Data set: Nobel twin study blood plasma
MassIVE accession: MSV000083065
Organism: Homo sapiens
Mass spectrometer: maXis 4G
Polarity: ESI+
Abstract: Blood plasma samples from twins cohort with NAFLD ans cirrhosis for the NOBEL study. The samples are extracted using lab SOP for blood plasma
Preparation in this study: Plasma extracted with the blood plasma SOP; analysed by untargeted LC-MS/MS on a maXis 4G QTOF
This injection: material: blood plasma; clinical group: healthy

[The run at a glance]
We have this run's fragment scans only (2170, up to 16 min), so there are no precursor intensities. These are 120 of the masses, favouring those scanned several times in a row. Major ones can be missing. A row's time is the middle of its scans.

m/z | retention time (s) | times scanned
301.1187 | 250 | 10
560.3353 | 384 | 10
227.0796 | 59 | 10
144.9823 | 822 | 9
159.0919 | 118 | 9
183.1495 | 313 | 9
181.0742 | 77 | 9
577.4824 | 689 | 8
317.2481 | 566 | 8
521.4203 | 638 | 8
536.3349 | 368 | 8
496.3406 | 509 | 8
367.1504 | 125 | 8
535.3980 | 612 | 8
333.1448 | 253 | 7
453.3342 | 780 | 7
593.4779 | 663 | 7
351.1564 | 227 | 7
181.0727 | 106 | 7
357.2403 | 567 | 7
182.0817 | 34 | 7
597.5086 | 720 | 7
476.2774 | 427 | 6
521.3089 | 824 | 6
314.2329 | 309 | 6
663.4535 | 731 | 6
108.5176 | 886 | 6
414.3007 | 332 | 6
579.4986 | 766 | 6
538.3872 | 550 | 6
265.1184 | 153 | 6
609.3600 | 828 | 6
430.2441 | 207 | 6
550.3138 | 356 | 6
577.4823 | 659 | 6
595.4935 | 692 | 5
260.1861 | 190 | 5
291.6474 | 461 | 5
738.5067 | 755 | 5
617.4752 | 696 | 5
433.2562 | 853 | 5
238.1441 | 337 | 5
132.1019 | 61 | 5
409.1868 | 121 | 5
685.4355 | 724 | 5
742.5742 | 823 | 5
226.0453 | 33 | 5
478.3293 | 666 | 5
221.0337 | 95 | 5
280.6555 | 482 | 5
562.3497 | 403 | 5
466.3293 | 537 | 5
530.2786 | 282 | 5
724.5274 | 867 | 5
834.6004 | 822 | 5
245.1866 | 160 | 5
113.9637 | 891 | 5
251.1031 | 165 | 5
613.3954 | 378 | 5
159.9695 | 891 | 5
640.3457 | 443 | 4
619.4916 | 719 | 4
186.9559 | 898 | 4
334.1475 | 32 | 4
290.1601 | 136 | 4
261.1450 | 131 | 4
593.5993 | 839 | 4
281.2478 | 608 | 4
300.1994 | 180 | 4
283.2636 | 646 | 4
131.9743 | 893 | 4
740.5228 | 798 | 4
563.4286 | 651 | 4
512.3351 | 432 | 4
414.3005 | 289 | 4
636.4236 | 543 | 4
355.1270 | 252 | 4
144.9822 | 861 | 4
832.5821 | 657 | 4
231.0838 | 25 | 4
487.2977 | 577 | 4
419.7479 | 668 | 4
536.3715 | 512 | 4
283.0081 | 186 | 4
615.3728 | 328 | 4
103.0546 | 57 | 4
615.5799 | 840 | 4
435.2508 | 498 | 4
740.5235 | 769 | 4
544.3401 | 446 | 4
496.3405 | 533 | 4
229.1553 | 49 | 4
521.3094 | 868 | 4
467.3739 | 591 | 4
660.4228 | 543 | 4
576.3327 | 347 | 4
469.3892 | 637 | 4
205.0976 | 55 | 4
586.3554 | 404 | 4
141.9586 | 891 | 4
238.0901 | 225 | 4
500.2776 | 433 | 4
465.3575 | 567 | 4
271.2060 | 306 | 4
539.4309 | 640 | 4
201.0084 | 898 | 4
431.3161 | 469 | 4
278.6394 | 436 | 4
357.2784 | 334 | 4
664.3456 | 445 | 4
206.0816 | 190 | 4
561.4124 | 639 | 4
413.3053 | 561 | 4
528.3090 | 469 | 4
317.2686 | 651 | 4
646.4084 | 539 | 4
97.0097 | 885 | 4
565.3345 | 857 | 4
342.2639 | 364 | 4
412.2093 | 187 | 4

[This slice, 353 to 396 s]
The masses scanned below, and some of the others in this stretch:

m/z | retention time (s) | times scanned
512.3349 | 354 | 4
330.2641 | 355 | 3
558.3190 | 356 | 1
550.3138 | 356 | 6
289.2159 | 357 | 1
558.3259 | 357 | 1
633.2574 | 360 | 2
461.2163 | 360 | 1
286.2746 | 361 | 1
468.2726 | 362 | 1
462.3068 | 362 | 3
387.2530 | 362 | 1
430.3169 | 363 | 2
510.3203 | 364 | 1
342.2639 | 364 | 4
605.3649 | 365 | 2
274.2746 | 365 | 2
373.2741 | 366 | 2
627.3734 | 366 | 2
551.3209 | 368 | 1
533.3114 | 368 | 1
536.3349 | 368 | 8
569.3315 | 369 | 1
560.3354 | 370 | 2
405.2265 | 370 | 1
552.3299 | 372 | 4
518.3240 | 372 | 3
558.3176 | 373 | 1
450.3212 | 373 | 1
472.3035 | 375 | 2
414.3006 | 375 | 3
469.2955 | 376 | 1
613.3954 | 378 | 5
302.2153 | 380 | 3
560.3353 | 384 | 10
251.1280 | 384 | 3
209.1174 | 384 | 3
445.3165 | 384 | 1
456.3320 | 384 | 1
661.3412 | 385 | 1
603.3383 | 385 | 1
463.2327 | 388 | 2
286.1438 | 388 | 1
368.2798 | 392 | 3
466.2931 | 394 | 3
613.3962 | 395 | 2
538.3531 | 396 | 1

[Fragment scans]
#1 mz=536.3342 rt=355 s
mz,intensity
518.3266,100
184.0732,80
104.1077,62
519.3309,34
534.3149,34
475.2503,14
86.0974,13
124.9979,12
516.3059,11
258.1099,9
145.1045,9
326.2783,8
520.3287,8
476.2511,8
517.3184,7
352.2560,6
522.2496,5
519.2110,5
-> Best ion formula, uncertain: C26H51NO8P+. Estimated probability 0.81. Class: Glycerophospholipids.
Peak assignments: 86.0974 C5H12N+; 104.1077 C5H14NO+; 184.0732 C5H15NO4P+; 258.1099 C8H21NO6P+

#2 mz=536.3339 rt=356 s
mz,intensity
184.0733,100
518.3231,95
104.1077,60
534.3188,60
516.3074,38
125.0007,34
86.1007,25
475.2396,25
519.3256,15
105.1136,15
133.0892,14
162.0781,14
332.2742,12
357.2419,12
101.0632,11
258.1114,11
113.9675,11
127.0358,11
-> Composition C26H51NO8P+; not identified further. Estimated probability 0.96. Class: Glycerophospholipids.
Peak assignments: 104.1077 C5H14NO+; 125.0007 C2H6O4P+; 133.0892 C9H11N+•; 184.0733 C5H15NO4P+; 258.1114 C15H16NO3+; 357.2419 C23H33O3+; 518.3231 C26H49NO7P+ (H2O lost)

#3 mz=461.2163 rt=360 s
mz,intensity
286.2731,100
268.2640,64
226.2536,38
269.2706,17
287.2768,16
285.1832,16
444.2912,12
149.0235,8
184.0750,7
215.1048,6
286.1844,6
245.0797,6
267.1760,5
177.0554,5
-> Best ion formula, uncertain: C25H33O8+. A better scan would help confirm this. Much of the strong signal is not assigned to this ion.

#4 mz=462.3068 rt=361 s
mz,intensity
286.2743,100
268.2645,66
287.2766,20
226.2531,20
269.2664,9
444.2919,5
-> Ranked ion formulas (unconfirmed): C23H44NO8+ 0.51. If C23H44NO8+: assigned product ions: 286.2743 C17H36NO2+, 268.2645 C17H34NO+, 226.2531 C15H32N+. Neutral losses: C6H8O6 to 286.2743.

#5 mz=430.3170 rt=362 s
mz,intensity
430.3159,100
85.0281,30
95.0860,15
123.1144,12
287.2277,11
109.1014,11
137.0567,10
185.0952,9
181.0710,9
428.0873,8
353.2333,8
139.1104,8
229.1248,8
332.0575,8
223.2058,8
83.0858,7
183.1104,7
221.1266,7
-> Best ion formula, uncertain: C23H44NO6+. A better scan would help confirm this.

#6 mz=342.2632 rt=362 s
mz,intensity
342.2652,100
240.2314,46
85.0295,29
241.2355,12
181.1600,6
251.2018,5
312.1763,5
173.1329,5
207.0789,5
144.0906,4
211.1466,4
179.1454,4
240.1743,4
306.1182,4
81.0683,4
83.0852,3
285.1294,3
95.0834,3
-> Composition C19H36NO4+; not identified further. A better scan would help confirm this.

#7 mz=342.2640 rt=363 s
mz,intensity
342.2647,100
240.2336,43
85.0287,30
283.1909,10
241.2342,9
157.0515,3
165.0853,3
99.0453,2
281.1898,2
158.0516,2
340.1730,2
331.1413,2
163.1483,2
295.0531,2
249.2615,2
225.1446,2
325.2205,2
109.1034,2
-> Composition C19H36NO4+; not identified further. A better scan would help confirm this.

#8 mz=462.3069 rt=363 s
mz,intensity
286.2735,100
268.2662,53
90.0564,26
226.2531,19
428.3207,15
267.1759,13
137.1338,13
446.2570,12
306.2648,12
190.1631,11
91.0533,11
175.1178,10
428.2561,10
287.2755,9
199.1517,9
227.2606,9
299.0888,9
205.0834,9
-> Best ion formula, uncertain: C23H44NO8+.

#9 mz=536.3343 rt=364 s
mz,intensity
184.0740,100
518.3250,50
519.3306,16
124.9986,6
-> C26H51NO8P+; most likely C26H50NO8P as [M+H]+. No structure assigned. Estimated probability 0.79. Class: Glycerophospholipids.
Peak assignments: 184.0740 C5H15NO4P+; 518.3250 C26H49NO7P+ (H2O lost)

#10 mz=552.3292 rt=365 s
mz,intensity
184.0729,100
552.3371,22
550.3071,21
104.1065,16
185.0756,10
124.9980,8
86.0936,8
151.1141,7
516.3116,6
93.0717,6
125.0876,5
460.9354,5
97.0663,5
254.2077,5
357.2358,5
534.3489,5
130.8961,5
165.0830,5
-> Best ion formula, uncertain: C26H51NO9P+. Estimated probability 0.74.
Peak assignments: 104.1065 C5H14NO+; 184.0729 C5H15NO4P+

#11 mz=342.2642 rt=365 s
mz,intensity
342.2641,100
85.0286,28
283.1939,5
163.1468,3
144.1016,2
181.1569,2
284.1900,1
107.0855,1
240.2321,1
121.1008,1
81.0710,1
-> Composition C19H36NO4+; not identified further. Estimated probability 0.98. Class: Fatty Acyls. A better scan would help confirm this.
Peak assignments: 85.0286 C4H5O2+; 107.0855 C8H11+; 121.1008 C9H13+; 144.1016 C7H14NO2+; 240.2321 C15H30NO+; 342.2641 C19H36NO4+ precursor

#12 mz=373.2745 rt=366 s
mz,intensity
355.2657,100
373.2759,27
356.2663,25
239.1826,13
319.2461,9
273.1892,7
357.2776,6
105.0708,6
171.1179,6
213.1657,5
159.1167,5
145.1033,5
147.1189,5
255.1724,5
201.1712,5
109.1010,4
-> C24H37O3+; most likely C24H36O3 as [M+H]+. No structure assigned.

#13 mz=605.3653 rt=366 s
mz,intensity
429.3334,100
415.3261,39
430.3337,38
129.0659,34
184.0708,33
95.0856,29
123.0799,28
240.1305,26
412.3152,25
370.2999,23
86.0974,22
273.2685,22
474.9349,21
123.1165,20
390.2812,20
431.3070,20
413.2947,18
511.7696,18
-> Neutral losses: C6H8O6 to 429.3334. By mass alone: 129.0659 C5H9N2O2+, 123.1165 C9H15+, 95.0856 C7H11+.

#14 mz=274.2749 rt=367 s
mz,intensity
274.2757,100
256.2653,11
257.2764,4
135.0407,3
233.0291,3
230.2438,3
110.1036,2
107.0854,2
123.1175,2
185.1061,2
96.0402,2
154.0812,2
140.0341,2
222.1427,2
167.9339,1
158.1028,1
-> Neutral losses: H2O to 256.2653.

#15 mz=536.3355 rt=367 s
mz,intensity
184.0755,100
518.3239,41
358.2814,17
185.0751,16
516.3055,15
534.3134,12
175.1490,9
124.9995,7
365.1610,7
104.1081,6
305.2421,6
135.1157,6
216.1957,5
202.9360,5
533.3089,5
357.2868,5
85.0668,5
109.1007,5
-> Likely the lipid PC 18:1 (C26H50NO8P, [M+H]+). Estimated probability 0.74.
Peak assignments: 109.1007 C8H13+; 124.9995 C2H6O4P+; 175.1490 C13H19+; 184.0755 C12H10NO+; 216.1957 C12H26NO2+; 518.3239 C26H49NO7P+ (H2O lost)

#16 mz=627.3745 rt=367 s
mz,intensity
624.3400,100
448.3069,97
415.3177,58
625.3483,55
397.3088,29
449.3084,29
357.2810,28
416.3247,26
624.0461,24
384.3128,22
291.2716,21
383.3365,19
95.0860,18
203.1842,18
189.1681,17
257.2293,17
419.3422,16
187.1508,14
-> Composition C33H55O11+; not identified further. A better scan would help confirm this. Much of the strong signal is not assigned to this ion.

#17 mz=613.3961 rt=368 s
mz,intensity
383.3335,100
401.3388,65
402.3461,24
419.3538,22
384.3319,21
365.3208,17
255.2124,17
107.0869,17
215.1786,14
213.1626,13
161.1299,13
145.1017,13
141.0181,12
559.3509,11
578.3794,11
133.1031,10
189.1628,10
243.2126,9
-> Composition C33H57O10+; not identified further. A better scan would help confirm this.

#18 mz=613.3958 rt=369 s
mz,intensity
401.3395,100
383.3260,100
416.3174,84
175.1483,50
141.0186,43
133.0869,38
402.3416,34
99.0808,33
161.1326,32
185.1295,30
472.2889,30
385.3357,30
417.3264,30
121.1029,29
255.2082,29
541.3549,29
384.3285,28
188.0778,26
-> Composition C33H57O10+; not identified further. A better scan would help confirm this.

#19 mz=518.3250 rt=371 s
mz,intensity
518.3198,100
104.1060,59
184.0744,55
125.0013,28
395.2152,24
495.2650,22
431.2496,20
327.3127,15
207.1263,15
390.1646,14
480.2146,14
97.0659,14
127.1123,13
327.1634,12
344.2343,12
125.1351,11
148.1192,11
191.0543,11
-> lysophosphatidylcholine; LPC 18:3; C26H48NO7P; [M+H]+. Double-bond position and branching are not determined.
Peak assignments: 104.1060 C5H14NO+; 127.1123 C8H15O+; 207.1263 C12H17NO2+•; 344.2343 C18H35NO3P+; 518.3198 C26H49NO7P+ precursor

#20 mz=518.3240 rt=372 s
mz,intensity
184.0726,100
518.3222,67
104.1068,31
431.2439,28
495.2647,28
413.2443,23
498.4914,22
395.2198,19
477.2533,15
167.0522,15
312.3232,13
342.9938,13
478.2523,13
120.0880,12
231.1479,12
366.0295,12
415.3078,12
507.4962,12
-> [M+H]+ of LPC 18:3, C26H48NO7P (rule-based lipid annotation).
Peak assignments: 104.1068 C5H14NO+; 184.0726 C5H15NO4P+; 395.2198 C18H36O7P+; 413.2443 C22H38O5P+; 415.3078 C26H41NO3+•; 431.2439 C21H38NO6P+•; 518.3222 C26H49NO7P+ precursor

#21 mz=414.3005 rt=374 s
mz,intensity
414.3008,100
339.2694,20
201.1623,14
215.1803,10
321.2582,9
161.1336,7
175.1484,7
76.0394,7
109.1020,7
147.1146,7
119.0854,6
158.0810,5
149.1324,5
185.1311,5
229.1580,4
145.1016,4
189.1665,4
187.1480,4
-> [M+H-2H2O]+ of C26H43NO5: Glycoursodeoxycholic acid, CC(CCC(=O)NCC(=O)O)C1CCC2C3C(O)CC4CC(O)CCC4(C)C3CCC12C, or an isomer much like it. Estimated probability 0.96. Class: Steroids and steroid derivatives.
Structure candidates for C26H43NO5 [M+H-2H2O]+, most likely first: Glycoursodeoxycholic acid, CC(CCC(=O)NCC(=O)O)C1CCC2C3C(O)CC4CC(O)CCC4(C)C3CCC12C 39%; glycodeoxycholic acid, CC(CCC(=O)NCC(=O)O)C1CCC2C3CCC4CC(O)CCC4(C)C3CC(O)C12C 3%; Glycohyodeoxycholic acid, CC(CCC(=O)NCC(=O)O)C1CCC2C3CC(O)C4CC(O)CCC4(C)C3CCC12C 3%; something else 55%
Peak assignments: 76.0394 C2H6NO2+; 109.1020 C8H13+; 119.0854 C9H11+; 145.1016 C11H13+; 149.1324 C11H17+; 158.0810 C7H12NO3+; 175.1484 C13H19+; 187.1480 C14H19+; 215.1803 C16H23+; 229.1580 C16H21O+; 321.2582 C24H33+ (C2H7NO3 lost); 339.2694 C24H35O+ (C2H5NO2 lost); 414.3008 C26H40NO3+ precursor

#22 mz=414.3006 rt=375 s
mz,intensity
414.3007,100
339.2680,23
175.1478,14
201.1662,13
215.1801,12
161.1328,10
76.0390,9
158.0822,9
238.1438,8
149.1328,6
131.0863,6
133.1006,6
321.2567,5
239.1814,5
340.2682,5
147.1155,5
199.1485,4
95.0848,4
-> [M+H-2H2O]+ of C26H43NO5: Glycoursodeoxycholic acid, CC(CCC(=O)NCC(=O)O)C1CCC2C3C(O)CC4CC(O)CCC4(C)C3CCC12C, or an isomer much like it. Estimated probability 0.97. Class: Steroids and steroid derivatives.
Structure candidates for C26H43NO5 [M+H-2H2O]+, most likely first: Glycoursodeoxycholic acid, CC(CCC(=O)NCC(=O)O)C1CCC2C3C(O)CC4CC(O)CCC4(C)C3CCC12C 40%; glycodeoxycholic acid, CC(CCC(=O)NCC(=O)O)C1CCC2C3CCC4CC(O)CCC4(C)C3CC(O)C12C 3%; Glycohyodeoxycholic acid, CC(CCC(=O)NCC(=O)O)C1CCC2C3CC(O)C4CC(O)CCC4(C)C3CCC12C 3%; something else 54%
Peak assignments: 76.0390 C2H6NO2+; 95.0848 C7H11+; 131.0863 C10H11+; 133.1006 C10H13+; 149.1328 C11H17+; 161.1328 C12H17+; 175.1478 C13H19+; 199.1485 C15H19+; 215.1801 C16H23+; 238.1438 C13H20NO3+; 321.2567 C24H33+ (C2H7NO3 lost); 339.2680 C24H35O+ (C2H5NO2 lost); 414.3007 C26H40NO3+ precursor

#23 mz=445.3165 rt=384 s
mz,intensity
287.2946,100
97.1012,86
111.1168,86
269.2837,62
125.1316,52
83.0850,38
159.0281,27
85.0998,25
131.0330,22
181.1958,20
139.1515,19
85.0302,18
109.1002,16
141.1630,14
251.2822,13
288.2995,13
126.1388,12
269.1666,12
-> Best ion formula, uncertain: C24H45O7+. Estimated probability 0.80.
Peak assignments: 83.0850 C6H11+; 97.1012 C7H13+; 109.1002 C8H13+; 111.1168 C8H15+; 125.1316 C9H17+; 131.0330 C5H7O4+; 141.1630 C10H21+; 159.0281 C6H7O5+; 181.1958 C13H25+; 269.2837 C18H37O+; 287.2946 C18H39O2+

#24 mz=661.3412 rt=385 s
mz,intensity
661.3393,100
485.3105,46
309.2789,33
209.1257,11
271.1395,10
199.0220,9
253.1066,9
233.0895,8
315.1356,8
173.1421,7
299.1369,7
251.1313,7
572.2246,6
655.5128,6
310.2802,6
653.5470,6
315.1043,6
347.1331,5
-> Neutral losses: C6H8O6 to 485.3105.

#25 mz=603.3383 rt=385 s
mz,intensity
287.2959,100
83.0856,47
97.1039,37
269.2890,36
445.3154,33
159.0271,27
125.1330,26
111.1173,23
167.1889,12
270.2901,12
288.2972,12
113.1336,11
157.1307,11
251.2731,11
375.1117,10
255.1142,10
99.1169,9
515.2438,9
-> By mass alone: 125.1330 C9H17+, 111.1173 C8H15+, 99.1169 C7H15+, 83.0856 C6H11+.

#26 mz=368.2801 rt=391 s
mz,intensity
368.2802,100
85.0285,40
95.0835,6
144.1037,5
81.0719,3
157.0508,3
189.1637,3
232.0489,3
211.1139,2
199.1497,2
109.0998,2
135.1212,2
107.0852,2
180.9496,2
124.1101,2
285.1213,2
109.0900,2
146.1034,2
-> Composition C21H38NO4+; not identified further. Estimated probability 1.00. Class: Fatty Acyls.
Peak assignments: 85.0285 C4H5O2+; 107.0852 C8H11+; 189.1637 C14H21+; 368.2802 C21H38NO4+ precursor

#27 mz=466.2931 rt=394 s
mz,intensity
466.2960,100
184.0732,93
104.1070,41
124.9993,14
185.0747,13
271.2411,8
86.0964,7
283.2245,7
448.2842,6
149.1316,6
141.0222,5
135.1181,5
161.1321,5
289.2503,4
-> [M+H]+ of LPC 14:1, C22H44NO7P (rule-based lipid annotation).
Peak assignments: 86.0964 C5H12N+; 104.1070 C5H14NO+; 124.9993 C2H6O4P+; 149.1316 C11H17+; 161.1321 C12H17+; 184.0732 C5H15NO4P+; 271.2411 C20H31+; 466.2960 C22H45NO7P+ precursor

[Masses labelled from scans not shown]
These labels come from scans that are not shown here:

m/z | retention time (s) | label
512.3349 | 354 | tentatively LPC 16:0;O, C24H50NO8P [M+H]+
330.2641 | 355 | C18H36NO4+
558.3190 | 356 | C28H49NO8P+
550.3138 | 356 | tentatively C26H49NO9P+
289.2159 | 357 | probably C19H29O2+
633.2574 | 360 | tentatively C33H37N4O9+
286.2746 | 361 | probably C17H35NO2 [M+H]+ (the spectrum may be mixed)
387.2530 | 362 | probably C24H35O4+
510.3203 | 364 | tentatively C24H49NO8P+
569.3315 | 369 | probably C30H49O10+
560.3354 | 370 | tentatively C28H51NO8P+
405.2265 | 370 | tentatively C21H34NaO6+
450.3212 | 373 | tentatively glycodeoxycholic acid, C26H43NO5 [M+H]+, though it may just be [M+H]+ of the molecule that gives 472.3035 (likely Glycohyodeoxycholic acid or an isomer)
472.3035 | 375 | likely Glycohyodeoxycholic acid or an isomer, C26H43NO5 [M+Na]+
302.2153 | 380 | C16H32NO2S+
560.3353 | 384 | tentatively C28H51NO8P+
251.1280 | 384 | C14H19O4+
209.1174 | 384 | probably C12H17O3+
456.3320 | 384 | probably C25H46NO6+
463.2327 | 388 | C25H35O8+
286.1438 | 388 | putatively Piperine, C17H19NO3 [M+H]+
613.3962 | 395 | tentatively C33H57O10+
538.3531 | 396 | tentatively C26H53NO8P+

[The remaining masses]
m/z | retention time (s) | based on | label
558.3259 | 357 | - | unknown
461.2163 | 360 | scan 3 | tentatively C25H33O8+ (the spectrum may be mixed)
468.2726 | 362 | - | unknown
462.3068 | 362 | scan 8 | tentatively C23H44NO8+
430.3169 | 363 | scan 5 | tentatively C23H44NO6+
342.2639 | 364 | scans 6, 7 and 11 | probably C19H36NO4+
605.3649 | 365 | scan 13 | unknown
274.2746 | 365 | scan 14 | unknown
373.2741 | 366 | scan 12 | probably C24H36O3 [M+H]+
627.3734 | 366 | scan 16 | probably C33H55O11+ (the spectrum may be mixed)
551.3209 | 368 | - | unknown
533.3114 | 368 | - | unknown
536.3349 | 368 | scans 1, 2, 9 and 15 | likely PC 18:1, C26H50NO8P [M+H]+
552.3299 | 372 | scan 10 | tentatively C26H51NO9P+
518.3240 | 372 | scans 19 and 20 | LPC 18:3, C26H48NO7P [M+H]+
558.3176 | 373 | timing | probably [M+Na]+ of the molecule that gives 536.3349 (likely PC 18:1)
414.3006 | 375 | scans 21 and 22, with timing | Glycoursodeoxycholic acid or an isomer, C26H43NO5 [M+H-2H2O]+, though it may just be [M+H-2H2O]+ of the molecule that gives 472.3035 (likely Glycohyodeoxycholic acid or an isomer)
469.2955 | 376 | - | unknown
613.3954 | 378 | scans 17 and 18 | probably C33H57O10+
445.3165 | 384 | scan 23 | tentatively C24H45O7+
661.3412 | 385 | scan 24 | unknown
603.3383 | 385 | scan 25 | unknown
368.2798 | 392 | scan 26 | C21H38NO4+
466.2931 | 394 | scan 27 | LPC 14:1, C22H44NO7P [M+H]+

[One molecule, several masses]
- At 368 s, 2 masses probably come from one molecule, likely PC 18:1 (C26H50NO8P): 536.3349 [M+H]+ and 558.3176 [M+Na]+.